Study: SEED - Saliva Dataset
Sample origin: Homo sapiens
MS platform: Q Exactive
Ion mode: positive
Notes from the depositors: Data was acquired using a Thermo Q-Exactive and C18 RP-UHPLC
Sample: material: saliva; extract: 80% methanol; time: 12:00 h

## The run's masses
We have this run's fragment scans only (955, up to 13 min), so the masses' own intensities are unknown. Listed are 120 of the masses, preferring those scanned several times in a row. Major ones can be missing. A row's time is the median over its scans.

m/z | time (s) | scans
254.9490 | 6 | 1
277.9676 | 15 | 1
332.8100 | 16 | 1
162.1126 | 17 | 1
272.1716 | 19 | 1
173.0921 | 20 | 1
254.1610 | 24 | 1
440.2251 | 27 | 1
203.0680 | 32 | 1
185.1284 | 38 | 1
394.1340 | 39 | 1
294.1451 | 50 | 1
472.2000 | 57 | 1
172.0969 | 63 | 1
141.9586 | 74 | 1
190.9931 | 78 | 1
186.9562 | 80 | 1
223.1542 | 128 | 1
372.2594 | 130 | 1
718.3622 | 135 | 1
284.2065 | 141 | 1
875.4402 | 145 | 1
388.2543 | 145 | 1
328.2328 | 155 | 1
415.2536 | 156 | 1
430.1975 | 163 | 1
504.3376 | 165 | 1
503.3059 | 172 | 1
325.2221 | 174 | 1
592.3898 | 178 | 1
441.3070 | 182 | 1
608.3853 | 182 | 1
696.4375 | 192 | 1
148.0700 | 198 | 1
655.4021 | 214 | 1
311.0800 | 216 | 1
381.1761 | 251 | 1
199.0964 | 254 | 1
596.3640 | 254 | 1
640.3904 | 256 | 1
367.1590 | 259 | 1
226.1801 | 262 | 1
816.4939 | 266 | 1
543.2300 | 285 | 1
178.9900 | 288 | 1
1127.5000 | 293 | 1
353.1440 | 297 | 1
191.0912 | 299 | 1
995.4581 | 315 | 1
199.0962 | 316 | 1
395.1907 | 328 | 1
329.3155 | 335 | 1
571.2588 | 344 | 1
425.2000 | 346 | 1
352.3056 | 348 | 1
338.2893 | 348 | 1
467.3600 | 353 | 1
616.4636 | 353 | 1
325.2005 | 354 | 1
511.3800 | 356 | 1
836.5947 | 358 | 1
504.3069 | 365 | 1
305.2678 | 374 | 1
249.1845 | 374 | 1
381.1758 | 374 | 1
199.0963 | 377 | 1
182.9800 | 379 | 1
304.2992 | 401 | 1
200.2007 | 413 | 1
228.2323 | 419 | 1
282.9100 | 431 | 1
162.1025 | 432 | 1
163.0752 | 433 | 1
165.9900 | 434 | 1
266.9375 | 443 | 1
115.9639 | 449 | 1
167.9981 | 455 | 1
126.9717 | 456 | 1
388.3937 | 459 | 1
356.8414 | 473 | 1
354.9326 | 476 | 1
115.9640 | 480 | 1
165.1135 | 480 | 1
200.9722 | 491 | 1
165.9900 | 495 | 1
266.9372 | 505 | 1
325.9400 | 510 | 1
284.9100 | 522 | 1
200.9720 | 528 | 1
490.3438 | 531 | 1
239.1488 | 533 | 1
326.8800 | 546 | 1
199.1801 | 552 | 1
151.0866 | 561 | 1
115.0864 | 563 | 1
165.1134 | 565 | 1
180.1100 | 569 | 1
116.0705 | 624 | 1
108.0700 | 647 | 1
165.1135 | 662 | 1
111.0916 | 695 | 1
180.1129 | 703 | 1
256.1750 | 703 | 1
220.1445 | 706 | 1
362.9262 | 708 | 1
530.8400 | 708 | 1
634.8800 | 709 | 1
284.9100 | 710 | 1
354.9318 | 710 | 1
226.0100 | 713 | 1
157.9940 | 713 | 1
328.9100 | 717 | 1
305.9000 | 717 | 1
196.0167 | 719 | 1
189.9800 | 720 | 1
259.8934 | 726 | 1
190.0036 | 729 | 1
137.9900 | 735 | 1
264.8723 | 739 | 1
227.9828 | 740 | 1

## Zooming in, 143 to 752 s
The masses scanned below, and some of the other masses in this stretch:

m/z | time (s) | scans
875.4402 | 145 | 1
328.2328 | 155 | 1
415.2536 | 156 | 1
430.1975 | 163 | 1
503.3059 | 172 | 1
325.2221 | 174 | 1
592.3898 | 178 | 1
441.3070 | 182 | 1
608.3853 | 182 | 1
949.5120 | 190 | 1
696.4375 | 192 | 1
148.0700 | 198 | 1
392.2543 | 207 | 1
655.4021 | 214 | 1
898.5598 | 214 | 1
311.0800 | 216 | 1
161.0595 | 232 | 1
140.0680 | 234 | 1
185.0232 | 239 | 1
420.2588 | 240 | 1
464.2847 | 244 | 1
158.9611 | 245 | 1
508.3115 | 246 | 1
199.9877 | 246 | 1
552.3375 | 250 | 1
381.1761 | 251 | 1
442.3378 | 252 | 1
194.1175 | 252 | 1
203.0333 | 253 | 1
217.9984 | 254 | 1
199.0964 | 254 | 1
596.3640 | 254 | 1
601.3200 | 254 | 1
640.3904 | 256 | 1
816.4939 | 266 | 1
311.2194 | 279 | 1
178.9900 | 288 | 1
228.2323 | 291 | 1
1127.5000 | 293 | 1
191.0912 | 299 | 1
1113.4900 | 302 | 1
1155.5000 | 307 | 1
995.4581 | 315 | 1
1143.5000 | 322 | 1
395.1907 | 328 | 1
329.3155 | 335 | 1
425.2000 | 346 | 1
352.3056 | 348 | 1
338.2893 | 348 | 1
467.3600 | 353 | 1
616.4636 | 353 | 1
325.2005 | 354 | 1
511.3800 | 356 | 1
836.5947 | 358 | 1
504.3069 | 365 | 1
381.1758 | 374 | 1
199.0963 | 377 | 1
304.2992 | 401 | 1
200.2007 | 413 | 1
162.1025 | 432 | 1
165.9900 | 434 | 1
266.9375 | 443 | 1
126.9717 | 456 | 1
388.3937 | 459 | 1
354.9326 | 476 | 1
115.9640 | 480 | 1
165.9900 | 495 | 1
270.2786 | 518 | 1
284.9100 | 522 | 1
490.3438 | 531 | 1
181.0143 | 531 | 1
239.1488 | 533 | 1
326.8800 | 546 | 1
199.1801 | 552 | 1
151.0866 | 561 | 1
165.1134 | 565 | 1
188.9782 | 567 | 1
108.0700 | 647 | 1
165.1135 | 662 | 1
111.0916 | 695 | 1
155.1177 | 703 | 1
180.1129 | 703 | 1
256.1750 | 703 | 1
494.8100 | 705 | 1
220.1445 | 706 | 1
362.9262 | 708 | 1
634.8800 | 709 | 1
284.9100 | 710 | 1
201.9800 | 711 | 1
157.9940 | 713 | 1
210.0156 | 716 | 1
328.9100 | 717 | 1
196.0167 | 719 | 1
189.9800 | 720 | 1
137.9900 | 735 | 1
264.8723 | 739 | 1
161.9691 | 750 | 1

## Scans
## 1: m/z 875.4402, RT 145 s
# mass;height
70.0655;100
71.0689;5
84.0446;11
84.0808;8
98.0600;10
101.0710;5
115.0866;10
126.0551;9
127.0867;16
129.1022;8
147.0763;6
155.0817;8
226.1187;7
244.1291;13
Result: Fragments with one fitting formula: 155.0817 C7H11N2O2+, 147.0763 C5H11N2O3+, 129.1022 C6H13N2O+, 127.0867 C6H11N2O+, 126.0551 C6H8NO2+, 115.0866 C5H11N2O+, 101.0710 C4H9N2O+, 98.0600 C5H8NO+, 84.0808 C5H10N+, 84.0446 C4H6NO+, 70.0655 C4H8N+. Possible markers: 70.0655 (proline immonium).

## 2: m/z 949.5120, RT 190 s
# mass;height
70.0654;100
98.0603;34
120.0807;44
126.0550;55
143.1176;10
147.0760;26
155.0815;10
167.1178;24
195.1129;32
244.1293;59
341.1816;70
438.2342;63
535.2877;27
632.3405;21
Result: Ion formula probably C47H69N10O11+.
Assigned peaks: m/z 244.1293 C10H18N3O4+ | m/z 195.1129 C10H15N2O2+ | m/z 167.1178 C9H15N2O+ | m/z 155.0815 C7H11N2O2+ | m/z 147.0760 C5H11N2O3+ | m/z 143.1176 C7H15N2O+ | m/z 126.0550 C6H8NO2+ | m/z 120.0807 C8H10N+ | m/z 98.0603 C5H8NO+ | m/z 70.0654 C4H8N+

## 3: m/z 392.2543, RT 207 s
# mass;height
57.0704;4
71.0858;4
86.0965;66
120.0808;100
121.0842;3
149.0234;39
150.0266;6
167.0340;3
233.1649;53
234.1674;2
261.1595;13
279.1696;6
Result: Ion C21H34N3O4+, likely [M+H]+ of C21H33N3O4; structure open.
Candidates for C21H33N3O4 [M+H]+, with the chance of each: Ile-Phe-Ile, CCC(C)C(N)C(=O)NC(Cc1ccccc1)C(=O)NC(C(=O)O)C(C)CC (9%) | Leu-Phe-Ile, CCC(C)C(NC(=O)C(Cc1ccccc1)NC(=O)C(N)CC(C)C)C(=O)O (7%) | Leu-Phe-Leu, CC(C)CC(N)C(=O)NC(Cc1ccccc1)C(=O)NC(CC(C)C)C(=O)O (5%) | Ile-Phe-Leu, CCC(C)C(N)C(=O)NC(Cc1ccccc1)C(=O)NC(CC(C)C)C(=O)O (3%) | none of these (76%)
Assigned peaks: m/z 279.1696 C15H23N2O3+ | m/z 261.1595 C15H21N2O2+ | m/z 233.1649 C14H21N2O+ | m/z 149.0234 C8H5O3+ | m/z 120.0808 C8H10N+ | m/z 86.0965 C5H12N+ | m/z 71.0858 C5H11+

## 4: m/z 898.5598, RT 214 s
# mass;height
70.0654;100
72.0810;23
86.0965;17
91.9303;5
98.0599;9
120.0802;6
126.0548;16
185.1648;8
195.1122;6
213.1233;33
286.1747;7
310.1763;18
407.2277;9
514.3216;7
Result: Fragments with one fitting formula: 126.0548 C6H8NO2+, 120.0802 C8H10N+, 86.0965 C5H12N+, 72.0810 C4H10N+, 70.0654 C4H8N+. Possible markers: 86.0965 (leucine or isoleucine immonium), 70.0654 (proline immonium).

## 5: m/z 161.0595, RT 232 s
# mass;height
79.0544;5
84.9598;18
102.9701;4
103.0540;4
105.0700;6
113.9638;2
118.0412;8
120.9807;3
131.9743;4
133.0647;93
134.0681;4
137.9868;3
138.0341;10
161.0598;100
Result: [M+H-H2O]+ of C10H10O3; best candidate, uncertain: 4-Methoxycinnamic acid, COc1ccc(C=CC(=O)O)cc1.
Candidates, with the chance of each: 4-Methoxycinnamic acid, COc1ccc(C=CC(=O)O)cc1 as [M+H-H2O]+ (65%) | 3-Methoxycinnamic acid, COc1cccc(C=CC(=O)O)c1 as [M+H-H2O]+ (5%) | 4-Methylcoumarin, Cc1cc(=O)oc2ccccc12 as [M+H]+ (4%) | Methyl 4-hydroxycinnamate, COC(=O)C=Cc1ccc(O)cc1 as [M+H-H2O]+ (3%) | none of these (23%)
Assigned peaks: m/z 161.0598 C10H9O2+ (precursor) | m/z 133.0647 C9H9O+ (CO lost) | m/z 105.0700 C8H9+ (C2O2 lost) | m/z 103.0540 C8H7+ (C2H2O2 lost) | m/z 79.0544 C6H7+ (C4H2O2 lost)

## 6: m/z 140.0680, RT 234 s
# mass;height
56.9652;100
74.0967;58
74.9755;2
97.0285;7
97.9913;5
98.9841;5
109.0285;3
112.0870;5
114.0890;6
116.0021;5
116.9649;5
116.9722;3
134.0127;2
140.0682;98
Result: No confident match or formula.

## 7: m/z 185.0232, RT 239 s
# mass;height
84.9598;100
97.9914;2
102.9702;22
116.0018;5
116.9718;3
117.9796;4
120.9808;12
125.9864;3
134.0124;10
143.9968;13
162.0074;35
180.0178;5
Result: Probably not a sample metabolite as such: calcium adduct ion, CaC5H9N2O3+.

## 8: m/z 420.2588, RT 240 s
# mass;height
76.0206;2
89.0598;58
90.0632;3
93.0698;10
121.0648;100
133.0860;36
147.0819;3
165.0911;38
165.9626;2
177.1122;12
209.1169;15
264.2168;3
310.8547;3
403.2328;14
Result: Likely OCCOCCOCCOCCOCCOCCOCCOc1ccccc1 (C20H34O8, [M+NH4]+). Likely class: Phenol ethers.
Candidates for C20H34O8 [M+NH4]+, with the chance of each: OCCOCCOCCOCCOCCOCCOCCOc1ccccc1 (78%) | none of these (22%)
Assigned peaks: m/z 403.2328 C20H35O8+ (NH3 lost) | m/z 209.1169 C12H17O3+ (*CCOCCOCCOc1ccccc1) | m/z 177.1122 C8H17O4+ (*CCOCCOCCOCCO) | m/z 165.0911 C10H13O2+ (*CCOCCOc1ccccc1) | m/z 133.0860 C6H13O3+ (*CCOCCOCCO) | m/z 121.0648 C8H9O+ (*CCOc1ccccc1) | m/z 93.0698 C7H9+ | m/z 89.0598 C4H9O2+ (*CCOCCO)

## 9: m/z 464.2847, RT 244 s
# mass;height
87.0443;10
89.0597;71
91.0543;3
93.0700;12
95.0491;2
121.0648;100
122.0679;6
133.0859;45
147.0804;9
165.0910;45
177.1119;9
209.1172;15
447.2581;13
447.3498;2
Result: [M+NH4]+ of C22H38O9; best candidate, uncertain: OCCOCCOCCOCCOCCOCCOCCOCCOc1ccccc1.
Candidates for C22H38O9 [M+NH4]+, with the chance of each: OCCOCCOCCOCCOCCOCCOCCOCCOc1ccccc1 (68%) | none of these (32%)
Assigned peaks: m/z 447.2581 C22H39O9+ (NH3 lost) | m/z 209.1172 C12H17O3+ | m/z 177.1119 C8H17O4+ | m/z 165.0910 C10H13O2+ | m/z 147.0804 C10H11O+ | m/z 133.0859 C6H13O3+ | m/z 121.0648 C8H9O+ | m/z 93.0700 C7H9+ | m/z 89.0597 C4H9O2+ | m/z 87.0443 C4H7O2+

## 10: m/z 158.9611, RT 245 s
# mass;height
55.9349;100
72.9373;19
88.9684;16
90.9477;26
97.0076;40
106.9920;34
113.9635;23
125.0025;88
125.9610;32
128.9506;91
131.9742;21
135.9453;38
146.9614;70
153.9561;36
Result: Reads as inorganic or metal-containing ion.

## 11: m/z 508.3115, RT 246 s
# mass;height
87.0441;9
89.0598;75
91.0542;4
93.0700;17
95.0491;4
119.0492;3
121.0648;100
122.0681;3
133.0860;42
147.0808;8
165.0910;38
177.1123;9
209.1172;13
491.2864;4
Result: Likely OCCOCCOCCOCCOCCOCCOCCOCCOCCOc1ccccc1 (C24H42O10, [M+NH4]+).
Candidates for C24H42O10 [M+NH4]+, with the chance of each: OCCOCCOCCOCCOCCOCCOCCOCCOCCOc1ccccc1 (76%) | none of these (24%)
Assigned peaks: m/z 491.2864 C24H43O10+ (NH3 lost) | m/z 209.1172 C12H17O3+ (*CCOCCOCCOc1ccccc1) | m/z 177.1123 C8H17O4+ (*CCOCCOCCOCCO) | m/z 165.0910 C10H13O2+ (*CCOCCOc1ccccc1) | m/z 147.0808 C10H11O+ | m/z 133.0860 C6H13O3+ (*CCOCCOCCO) | m/z 121.0648 C8H9O+ (*CCOc1ccccc1) | m/z 95.0491 C6H7O+ (*Oc1ccccc1) | m/z 93.0700 C7H9+ | m/z 89.0598 C4H9O2+ (*CCOCCO) | m/z 87.0441 C4H7O2+

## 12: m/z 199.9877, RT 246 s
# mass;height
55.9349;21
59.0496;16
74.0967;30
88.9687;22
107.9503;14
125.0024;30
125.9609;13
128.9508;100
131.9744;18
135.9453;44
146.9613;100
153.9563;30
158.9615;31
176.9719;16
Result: Reads as inorganic or metal-containing ion.

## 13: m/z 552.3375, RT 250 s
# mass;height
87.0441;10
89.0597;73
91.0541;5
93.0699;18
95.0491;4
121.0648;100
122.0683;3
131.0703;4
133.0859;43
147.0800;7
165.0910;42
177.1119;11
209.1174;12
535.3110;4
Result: Likely OCCOCCOCCOCCOCCOCCOCCOCCOCCOCCOc1ccccc1 (C26H46O11, [M+NH4]+).
Candidates for C26H46O11 [M+NH4]+, with the chance of each: OCCOCCOCCOCCOCCOCCOCCOCCOCCOCCOc1ccccc1 (74%) | none of these (26%)
Assigned peaks: m/z 209.1174 C12H17O3+ (*CCOCCOCCOc1ccccc1) | m/z 177.1119 C8H17O4+ (*CCOCCOCCOCCO) | m/z 165.0910 C10H13O2+ (*CCOCCOc1ccccc1) | m/z 147.0800 C10H11O+ | m/z 133.0859 C6H13O3+ (*CCOCCOCCO) | m/z 121.0648 C8H9O+ (*CCOc1ccccc1) | m/z 93.0699 C7H9+ | m/z 91.0541 C7H7+ | m/z 89.0597 C4H9O2+ (*CCOCCO) | m/z 87.0441 C4H7O2+

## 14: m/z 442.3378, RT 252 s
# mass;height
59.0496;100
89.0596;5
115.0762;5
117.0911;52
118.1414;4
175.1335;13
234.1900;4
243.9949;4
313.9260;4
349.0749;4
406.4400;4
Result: Likely PPG (7), CC(O)COC(C)COC(C)COC(C)COC(C)COC(C)COC(C)CO (C21H44O8, [M+NH4]+).
Candidates for C21H44O8 [M+NH4]+, with the chance of each: PPG (7), CC(O)COC(C)COC(C)COC(C)COC(C)COC(C)COC(C)CO (84%) | CC(O)COCC(C)OCC(C)OCC(C)OCC(C)OCC(C)OCC(C)O (3%) | none of these (13%)
Assigned peaks: m/z 175.1335 C9H19O3+ | m/z 117.0911 C6H13O2+ | m/z 115.0762 C6H11O2+ | m/z 89.0596 C4H9O2+ (*COC(C)CO) | m/z 59.0496 C3H7O+

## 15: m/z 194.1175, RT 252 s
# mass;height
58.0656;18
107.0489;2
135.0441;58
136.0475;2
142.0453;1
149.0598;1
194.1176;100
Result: [M]+ of C11H16NO2; best candidate, uncertain: (4-carboxyphenyl)methyl-trimethylazanium, C[N+](C)(C)Cc1ccc(C(=O)O)cc1.
Candidates for C11H16NO2 [M]+, with the chance of each: (4-carboxyphenyl)methyl-trimethylazanium, C[N+](C)(C)Cc1ccc(C(=O)O)cc1 (57%) | (3-carboxyphenyl)methyl-trimethylazanium, C[N+](C)(C)Cc1cccc(C(=O)O)c1 (6%) | none of these (37%)
Assigned peaks: m/z 194.1176 C11H16NO2+ (precursor) | m/z 135.0441 C8H7O2+ (C3H9N lost) | m/z 58.0656 C3H8N+

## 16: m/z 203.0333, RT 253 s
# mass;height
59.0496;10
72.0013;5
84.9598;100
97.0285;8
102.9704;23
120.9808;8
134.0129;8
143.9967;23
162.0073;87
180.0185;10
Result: Probably not a sample metabolite as such: calcium adduct ion, CaC5H11N2O4+.

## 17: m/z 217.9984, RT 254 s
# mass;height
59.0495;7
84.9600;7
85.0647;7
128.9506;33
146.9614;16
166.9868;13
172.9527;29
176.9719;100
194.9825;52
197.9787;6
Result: Reads as inorganic or metal-containing ion.

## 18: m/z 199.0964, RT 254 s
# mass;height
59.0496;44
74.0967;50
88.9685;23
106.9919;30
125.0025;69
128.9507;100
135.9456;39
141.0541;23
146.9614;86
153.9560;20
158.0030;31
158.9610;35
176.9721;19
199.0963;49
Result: Ion formula C10H15O4+; adduct and structure open. A better scan would help confirm this. Much of the strong signal is not assigned to this ion.

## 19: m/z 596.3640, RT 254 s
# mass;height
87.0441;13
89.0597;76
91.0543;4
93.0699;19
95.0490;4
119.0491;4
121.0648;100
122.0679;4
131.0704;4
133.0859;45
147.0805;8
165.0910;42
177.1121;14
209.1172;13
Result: Likely OCCOCCOCCOCCOCCOCCOCCOCCOCCOCCOCCOc1ccccc1 (C28H50O12, [M+NH4]+).
Candidates for C28H50O12 [M+NH4]+, with the chance of each: OCCOCCOCCOCCOCCOCCOCCOCCOCCOCCOCCOc1ccccc1 (77%) | none of these (23%)
Assigned peaks: m/z 209.1172 C12H17O3+ (*CCOCCOCCOc1ccccc1) | m/z 177.1121 C8H17O4+ (*CCOCCOCCOCCO) | m/z 165.0910 C10H13O2+ (*CCOCCOc1ccccc1) | m/z 147.0805 C10H11O+ | m/z 133.0859 C6H13O3+ (*CCOCCOCCO) | m/z 131.0704 C6H11O3+ | m/z 121.0648 C8H9O+ (*CCOc1ccccc1) | m/z 95.0490 C6H7O+ (*Oc1ccccc1) | m/z 93.0699 C7H9+ | m/z 91.0543 C7H7+ | m/z 89.0597 C4H9O2+ (*CCOCCO) | m/z 87.0441 C4H7O2+

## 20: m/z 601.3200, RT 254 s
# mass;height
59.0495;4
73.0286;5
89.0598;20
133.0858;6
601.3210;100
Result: Appears at about the same time as scan 19, and together they fit one molecule, C28H50O12, as [M+NH4]+ there and [M+Na]+ here. Likely OCCOCCOCCOCCOCCOCCOCCOCCOCCOCCOCCOc1ccccc1 (C28H50O12, [M+Na]+). Another ion of the same compound would help confirm this.
Assigned peaks: m/z 601.3210 C28H50NaO12+ (precursor) | m/z 133.0858 C6H13O3+ (*CCOCCOCCO) | m/z 89.0598 C4H9O2+ (*CCOCCO) | m/z 73.0286 C3H5O2+ | m/z 59.0495 C3H7O+

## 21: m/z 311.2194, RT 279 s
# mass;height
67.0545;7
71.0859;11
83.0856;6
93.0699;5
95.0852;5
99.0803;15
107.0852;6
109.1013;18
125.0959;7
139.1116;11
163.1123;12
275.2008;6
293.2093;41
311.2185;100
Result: Precursor loses H2O to 293.2093. Fragments with one fitting formula: 109.1013 C8H13+, 107.0852 C8H11+, 99.0803 C6H11O+, 95.0852 C7H11+, 93.0699 C7H9+, 83.0856 C6H11+, 71.0859 C5H11+, 67.0545 C5H7+. Tentative formulas, best first: C16H32NaO4+ 0.47.

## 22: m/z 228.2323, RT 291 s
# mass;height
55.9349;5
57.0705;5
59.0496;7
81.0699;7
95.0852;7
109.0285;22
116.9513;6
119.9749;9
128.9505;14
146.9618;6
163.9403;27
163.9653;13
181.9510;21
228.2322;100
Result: Reads as inorganic or metal-containing ion.

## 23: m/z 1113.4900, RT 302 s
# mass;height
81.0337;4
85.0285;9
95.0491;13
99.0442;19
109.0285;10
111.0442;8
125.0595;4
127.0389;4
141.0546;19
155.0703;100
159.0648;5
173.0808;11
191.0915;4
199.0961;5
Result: Fragments with one fitting formula: 155.0703 C8H11O3+, 141.0546 C7H9O3+, 111.0442 C6H7O2+, 109.0285 C6H5O2+, 99.0442 C5H7O2+, 95.0491 C6H7O+, 85.0285 C4H5O2+.

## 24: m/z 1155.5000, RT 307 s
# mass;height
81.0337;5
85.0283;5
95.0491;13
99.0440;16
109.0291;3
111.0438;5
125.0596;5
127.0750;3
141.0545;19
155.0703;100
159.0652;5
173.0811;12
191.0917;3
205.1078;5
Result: Fragments with one fitting formula: 155.0703 C8H11O3+, 125.0596 C7H9O2+, 99.0440 C5H7O2+, 95.0491 C6H7O+, 81.0337 C5H5O+.

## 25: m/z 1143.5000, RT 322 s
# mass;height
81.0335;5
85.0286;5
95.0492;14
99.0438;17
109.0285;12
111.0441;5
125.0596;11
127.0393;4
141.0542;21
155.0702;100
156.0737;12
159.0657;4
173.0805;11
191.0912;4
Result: Fragments with one fitting formula: 155.0702 C8H11O3+, 125.0596 C7H9O2+, 111.0441 C6H7O2+, 109.0285 C6H5O2+, 95.0492 C6H7O+, 85.0286 C4H5O2+.

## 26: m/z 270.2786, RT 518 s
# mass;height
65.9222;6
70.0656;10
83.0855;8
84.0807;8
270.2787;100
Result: Ion C17H36NO+, likely [M+H]+ of C17H35NO; structure open.
Candidates for C17H35NO [M+H]+, with the chance of each: 1-aminoheptadec-3-en-2-ol, CCCCCCCCCCCCCC=CC(O)CN (12%) | none of these (88%)
Assigned peaks: m/z 270.2787 C17H36NO+ (precursor) | m/z 84.0807 C5H10N+ | m/z 83.0855 C6H11+ | m/z 70.0656 C4H8N+

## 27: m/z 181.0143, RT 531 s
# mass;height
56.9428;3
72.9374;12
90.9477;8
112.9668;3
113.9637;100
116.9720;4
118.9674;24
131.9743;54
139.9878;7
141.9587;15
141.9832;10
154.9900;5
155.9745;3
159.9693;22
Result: Reads as inorganic or metal-containing ion.

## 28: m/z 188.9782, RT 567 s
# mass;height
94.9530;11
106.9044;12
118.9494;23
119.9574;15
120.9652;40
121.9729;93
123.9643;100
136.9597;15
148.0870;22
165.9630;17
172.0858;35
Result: Reads as inorganic or metal-containing ion.

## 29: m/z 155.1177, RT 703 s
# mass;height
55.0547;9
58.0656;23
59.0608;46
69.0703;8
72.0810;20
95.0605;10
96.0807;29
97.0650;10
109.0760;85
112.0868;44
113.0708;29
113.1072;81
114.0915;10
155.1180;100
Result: Ion C8H15N2O+, likely [M+H]+ of C8H14N2O; structure open.
Assigned peaks: m/z 155.1180 C8H15N2O+ (precursor) | m/z 114.0915 C6H12NO+ (C2H3N lost) | m/z 113.1072 C6H13N2+ (C2H2O lost) | m/z 113.0708 C5H9N2O+ (C3H6 lost) | m/z 109.0760 C6H9N2+ (C2H6O lost) | m/z 97.0650 C6H9O+ (C2H6N2 lost) | m/z 96.0807 C6H10N+ (C2H5NO lost) | m/z 95.0605 C5H7N2+ (C3H8O lost) | m/z 72.0810 C4H10N+ (C4H5NO lost) | m/z 69.0703 C5H9+ (C3H6N2O lost) | m/z 59.0608 C2H7N2+ (C6H8O lost) | m/z 58.0656 C3H8N+ (C5H7NO lost) | m/z 55.0547 C4H7+

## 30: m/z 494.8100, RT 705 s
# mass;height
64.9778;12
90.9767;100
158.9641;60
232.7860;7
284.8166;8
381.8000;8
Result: Reads as inorganic or metal-containing ion.

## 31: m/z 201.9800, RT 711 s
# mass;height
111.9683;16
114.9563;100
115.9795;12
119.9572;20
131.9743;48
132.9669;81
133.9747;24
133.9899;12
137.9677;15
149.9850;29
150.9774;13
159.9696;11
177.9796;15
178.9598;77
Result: Reads as inorganic or metal-containing ion.

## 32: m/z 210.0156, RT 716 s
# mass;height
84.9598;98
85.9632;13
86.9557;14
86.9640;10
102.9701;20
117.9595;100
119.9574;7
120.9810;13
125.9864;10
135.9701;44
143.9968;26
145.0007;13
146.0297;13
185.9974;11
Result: Reads as inorganic or metal-containing ion.

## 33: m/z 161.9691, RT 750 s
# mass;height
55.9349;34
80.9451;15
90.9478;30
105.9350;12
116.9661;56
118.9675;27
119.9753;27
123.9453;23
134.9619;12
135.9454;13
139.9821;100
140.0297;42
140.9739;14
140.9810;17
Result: Reads as inorganic or metal-containing ion.

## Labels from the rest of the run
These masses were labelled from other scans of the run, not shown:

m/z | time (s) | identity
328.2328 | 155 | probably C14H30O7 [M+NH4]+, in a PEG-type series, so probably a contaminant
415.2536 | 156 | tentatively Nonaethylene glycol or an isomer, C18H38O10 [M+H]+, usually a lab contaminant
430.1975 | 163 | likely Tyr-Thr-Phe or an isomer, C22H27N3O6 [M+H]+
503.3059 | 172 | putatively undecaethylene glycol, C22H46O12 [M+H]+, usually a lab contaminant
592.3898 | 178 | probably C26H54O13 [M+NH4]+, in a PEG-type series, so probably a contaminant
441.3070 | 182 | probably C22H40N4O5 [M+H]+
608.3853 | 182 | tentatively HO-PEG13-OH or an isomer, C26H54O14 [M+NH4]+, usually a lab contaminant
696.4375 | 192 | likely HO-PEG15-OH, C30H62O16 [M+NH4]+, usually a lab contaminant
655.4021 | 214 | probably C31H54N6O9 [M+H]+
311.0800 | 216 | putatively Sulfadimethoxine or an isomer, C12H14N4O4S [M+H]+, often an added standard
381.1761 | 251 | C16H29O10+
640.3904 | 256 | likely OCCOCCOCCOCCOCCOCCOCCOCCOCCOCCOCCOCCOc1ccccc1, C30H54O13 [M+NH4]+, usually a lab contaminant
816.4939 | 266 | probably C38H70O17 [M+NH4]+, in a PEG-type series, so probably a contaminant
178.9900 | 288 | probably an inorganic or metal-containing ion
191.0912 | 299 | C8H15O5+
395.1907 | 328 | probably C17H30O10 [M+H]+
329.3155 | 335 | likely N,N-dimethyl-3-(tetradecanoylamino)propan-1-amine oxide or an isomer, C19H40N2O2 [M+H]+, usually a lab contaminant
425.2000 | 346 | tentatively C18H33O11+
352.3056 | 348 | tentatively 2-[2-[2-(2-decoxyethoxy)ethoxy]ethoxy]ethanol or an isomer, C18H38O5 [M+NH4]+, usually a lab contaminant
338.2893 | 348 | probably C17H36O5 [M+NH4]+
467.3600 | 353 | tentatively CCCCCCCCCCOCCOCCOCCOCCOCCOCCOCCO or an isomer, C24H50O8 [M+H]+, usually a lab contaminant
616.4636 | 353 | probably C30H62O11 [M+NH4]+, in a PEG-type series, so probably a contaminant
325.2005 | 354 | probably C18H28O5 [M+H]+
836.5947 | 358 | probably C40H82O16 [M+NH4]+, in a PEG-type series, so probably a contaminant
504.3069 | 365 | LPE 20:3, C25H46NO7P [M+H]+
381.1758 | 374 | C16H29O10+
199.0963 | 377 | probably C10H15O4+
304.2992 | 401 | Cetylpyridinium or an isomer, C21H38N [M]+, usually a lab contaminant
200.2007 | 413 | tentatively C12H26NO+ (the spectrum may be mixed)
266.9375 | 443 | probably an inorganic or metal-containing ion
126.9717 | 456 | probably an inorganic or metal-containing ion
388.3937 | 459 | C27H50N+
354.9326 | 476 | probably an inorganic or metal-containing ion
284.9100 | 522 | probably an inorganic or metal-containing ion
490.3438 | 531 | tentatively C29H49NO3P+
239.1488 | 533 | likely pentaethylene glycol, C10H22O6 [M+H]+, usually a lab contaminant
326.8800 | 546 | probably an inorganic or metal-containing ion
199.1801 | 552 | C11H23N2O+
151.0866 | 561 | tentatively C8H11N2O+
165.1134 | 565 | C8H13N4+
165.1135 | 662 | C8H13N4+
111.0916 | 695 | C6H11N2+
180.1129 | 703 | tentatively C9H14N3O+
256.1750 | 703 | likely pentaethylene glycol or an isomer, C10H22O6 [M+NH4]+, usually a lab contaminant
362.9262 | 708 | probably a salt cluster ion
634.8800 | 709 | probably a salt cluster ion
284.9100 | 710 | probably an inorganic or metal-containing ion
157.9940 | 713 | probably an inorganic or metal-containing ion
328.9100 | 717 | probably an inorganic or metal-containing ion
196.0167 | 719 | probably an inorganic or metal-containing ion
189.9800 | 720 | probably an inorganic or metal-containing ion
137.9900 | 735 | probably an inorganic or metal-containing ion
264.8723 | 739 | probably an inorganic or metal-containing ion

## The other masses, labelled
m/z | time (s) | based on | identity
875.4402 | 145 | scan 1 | unlabelled
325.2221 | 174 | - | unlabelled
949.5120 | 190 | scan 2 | tentatively C47H69N10O11+
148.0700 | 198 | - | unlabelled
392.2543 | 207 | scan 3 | probably C21H33N3O4 [M+H]+
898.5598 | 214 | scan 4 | unlabelled
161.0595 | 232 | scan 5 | tentatively 4-Methoxycinnamic acid, C10H10O3 [M+H-H2O]+
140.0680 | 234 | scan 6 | unlabelled
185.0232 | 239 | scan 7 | probably a calcium adduct ion
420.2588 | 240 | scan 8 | likely OCCOCCOCCOCCOCCOCCOCCOc1ccccc1, C20H34O8 [M+NH4]+, usually a lab contaminant
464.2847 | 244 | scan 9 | tentatively OCCOCCOCCOCCOCCOCCOCCOCCOc1ccccc1, C22H38O9 [M+NH4]+, usually a lab contaminant
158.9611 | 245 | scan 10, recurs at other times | probably an inorganic or metal-containing ion (perhaps background, or a peak's tail)
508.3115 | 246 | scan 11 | likely OCCOCCOCCOCCOCCOCCOCCOCCOCCOc1ccccc1, C24H42O10 [M+NH4]+, usually a lab contaminant
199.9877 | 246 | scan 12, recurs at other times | probably an inorganic or metal-containing ion (perhaps background, or a peak's tail)
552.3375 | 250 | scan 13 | likely OCCOCCOCCOCCOCCOCCOCCOCCOCCOCCOc1ccccc1, C26H46O11 [M+NH4]+, usually a lab contaminant
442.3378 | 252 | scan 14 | likely PPG (7), C21H44O8 [M+NH4]+, usually a lab contaminant
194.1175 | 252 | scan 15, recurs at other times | tentatively (4-carboxyphenyl)methyl-trimethylazanium, C11H16NO2 [M]+, usually a lab contaminant (perhaps background, or a peak's tail)
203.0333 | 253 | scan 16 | probably a calcium adduct ion
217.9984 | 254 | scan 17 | probably an inorganic or metal-containing ion
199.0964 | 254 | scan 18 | probably C10H15O4+ (the spectrum may be mixed)
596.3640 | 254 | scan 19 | likely OCCOCCOCCOCCOCCOCCOCCOCCOCCOCCOCCOc1ccccc1, C28H50O12 [M+NH4]+, usually a lab contaminant
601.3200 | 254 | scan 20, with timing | probably [M+Na]+ of the molecule that gives 596.3640 (likely OCCOCCOCCOCCOCCOCCOCCOCCOCCOCCOCCOc1ccccc1), usually a lab contaminant
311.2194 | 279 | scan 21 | unlabelled
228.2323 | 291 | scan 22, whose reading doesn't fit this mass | unlabelled
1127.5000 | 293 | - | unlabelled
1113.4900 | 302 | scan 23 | unlabelled
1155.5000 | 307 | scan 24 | unlabelled
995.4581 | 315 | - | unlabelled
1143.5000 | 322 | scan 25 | unlabelled
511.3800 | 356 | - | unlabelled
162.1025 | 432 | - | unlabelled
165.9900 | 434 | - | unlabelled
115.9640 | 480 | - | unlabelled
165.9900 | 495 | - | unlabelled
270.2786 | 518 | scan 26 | probably C17H35NO [M+H]+
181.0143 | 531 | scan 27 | probably an inorganic or metal-containing ion
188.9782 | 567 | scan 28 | probably an inorganic or metal-containing ion
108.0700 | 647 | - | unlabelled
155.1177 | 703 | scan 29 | probably C8H14N2O [M+H]+
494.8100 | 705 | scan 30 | probably an inorganic or metal-containing ion
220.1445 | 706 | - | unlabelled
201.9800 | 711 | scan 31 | probably an inorganic or metal-containing ion
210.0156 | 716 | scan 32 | probably an inorganic or metal-containing ion
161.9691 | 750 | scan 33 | probably an inorganic or metal-containing ion

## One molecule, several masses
- At 254 s, 2 masses probably come from one molecule, likely OCCOCCOCCOCCOCCOCCOCCOCCOCCOCCOCCOc1ccccc1 (C28H50O12), usually a lab contaminant: 596.3640 [M+NH4]+ and 601.3200 [M+Na]+.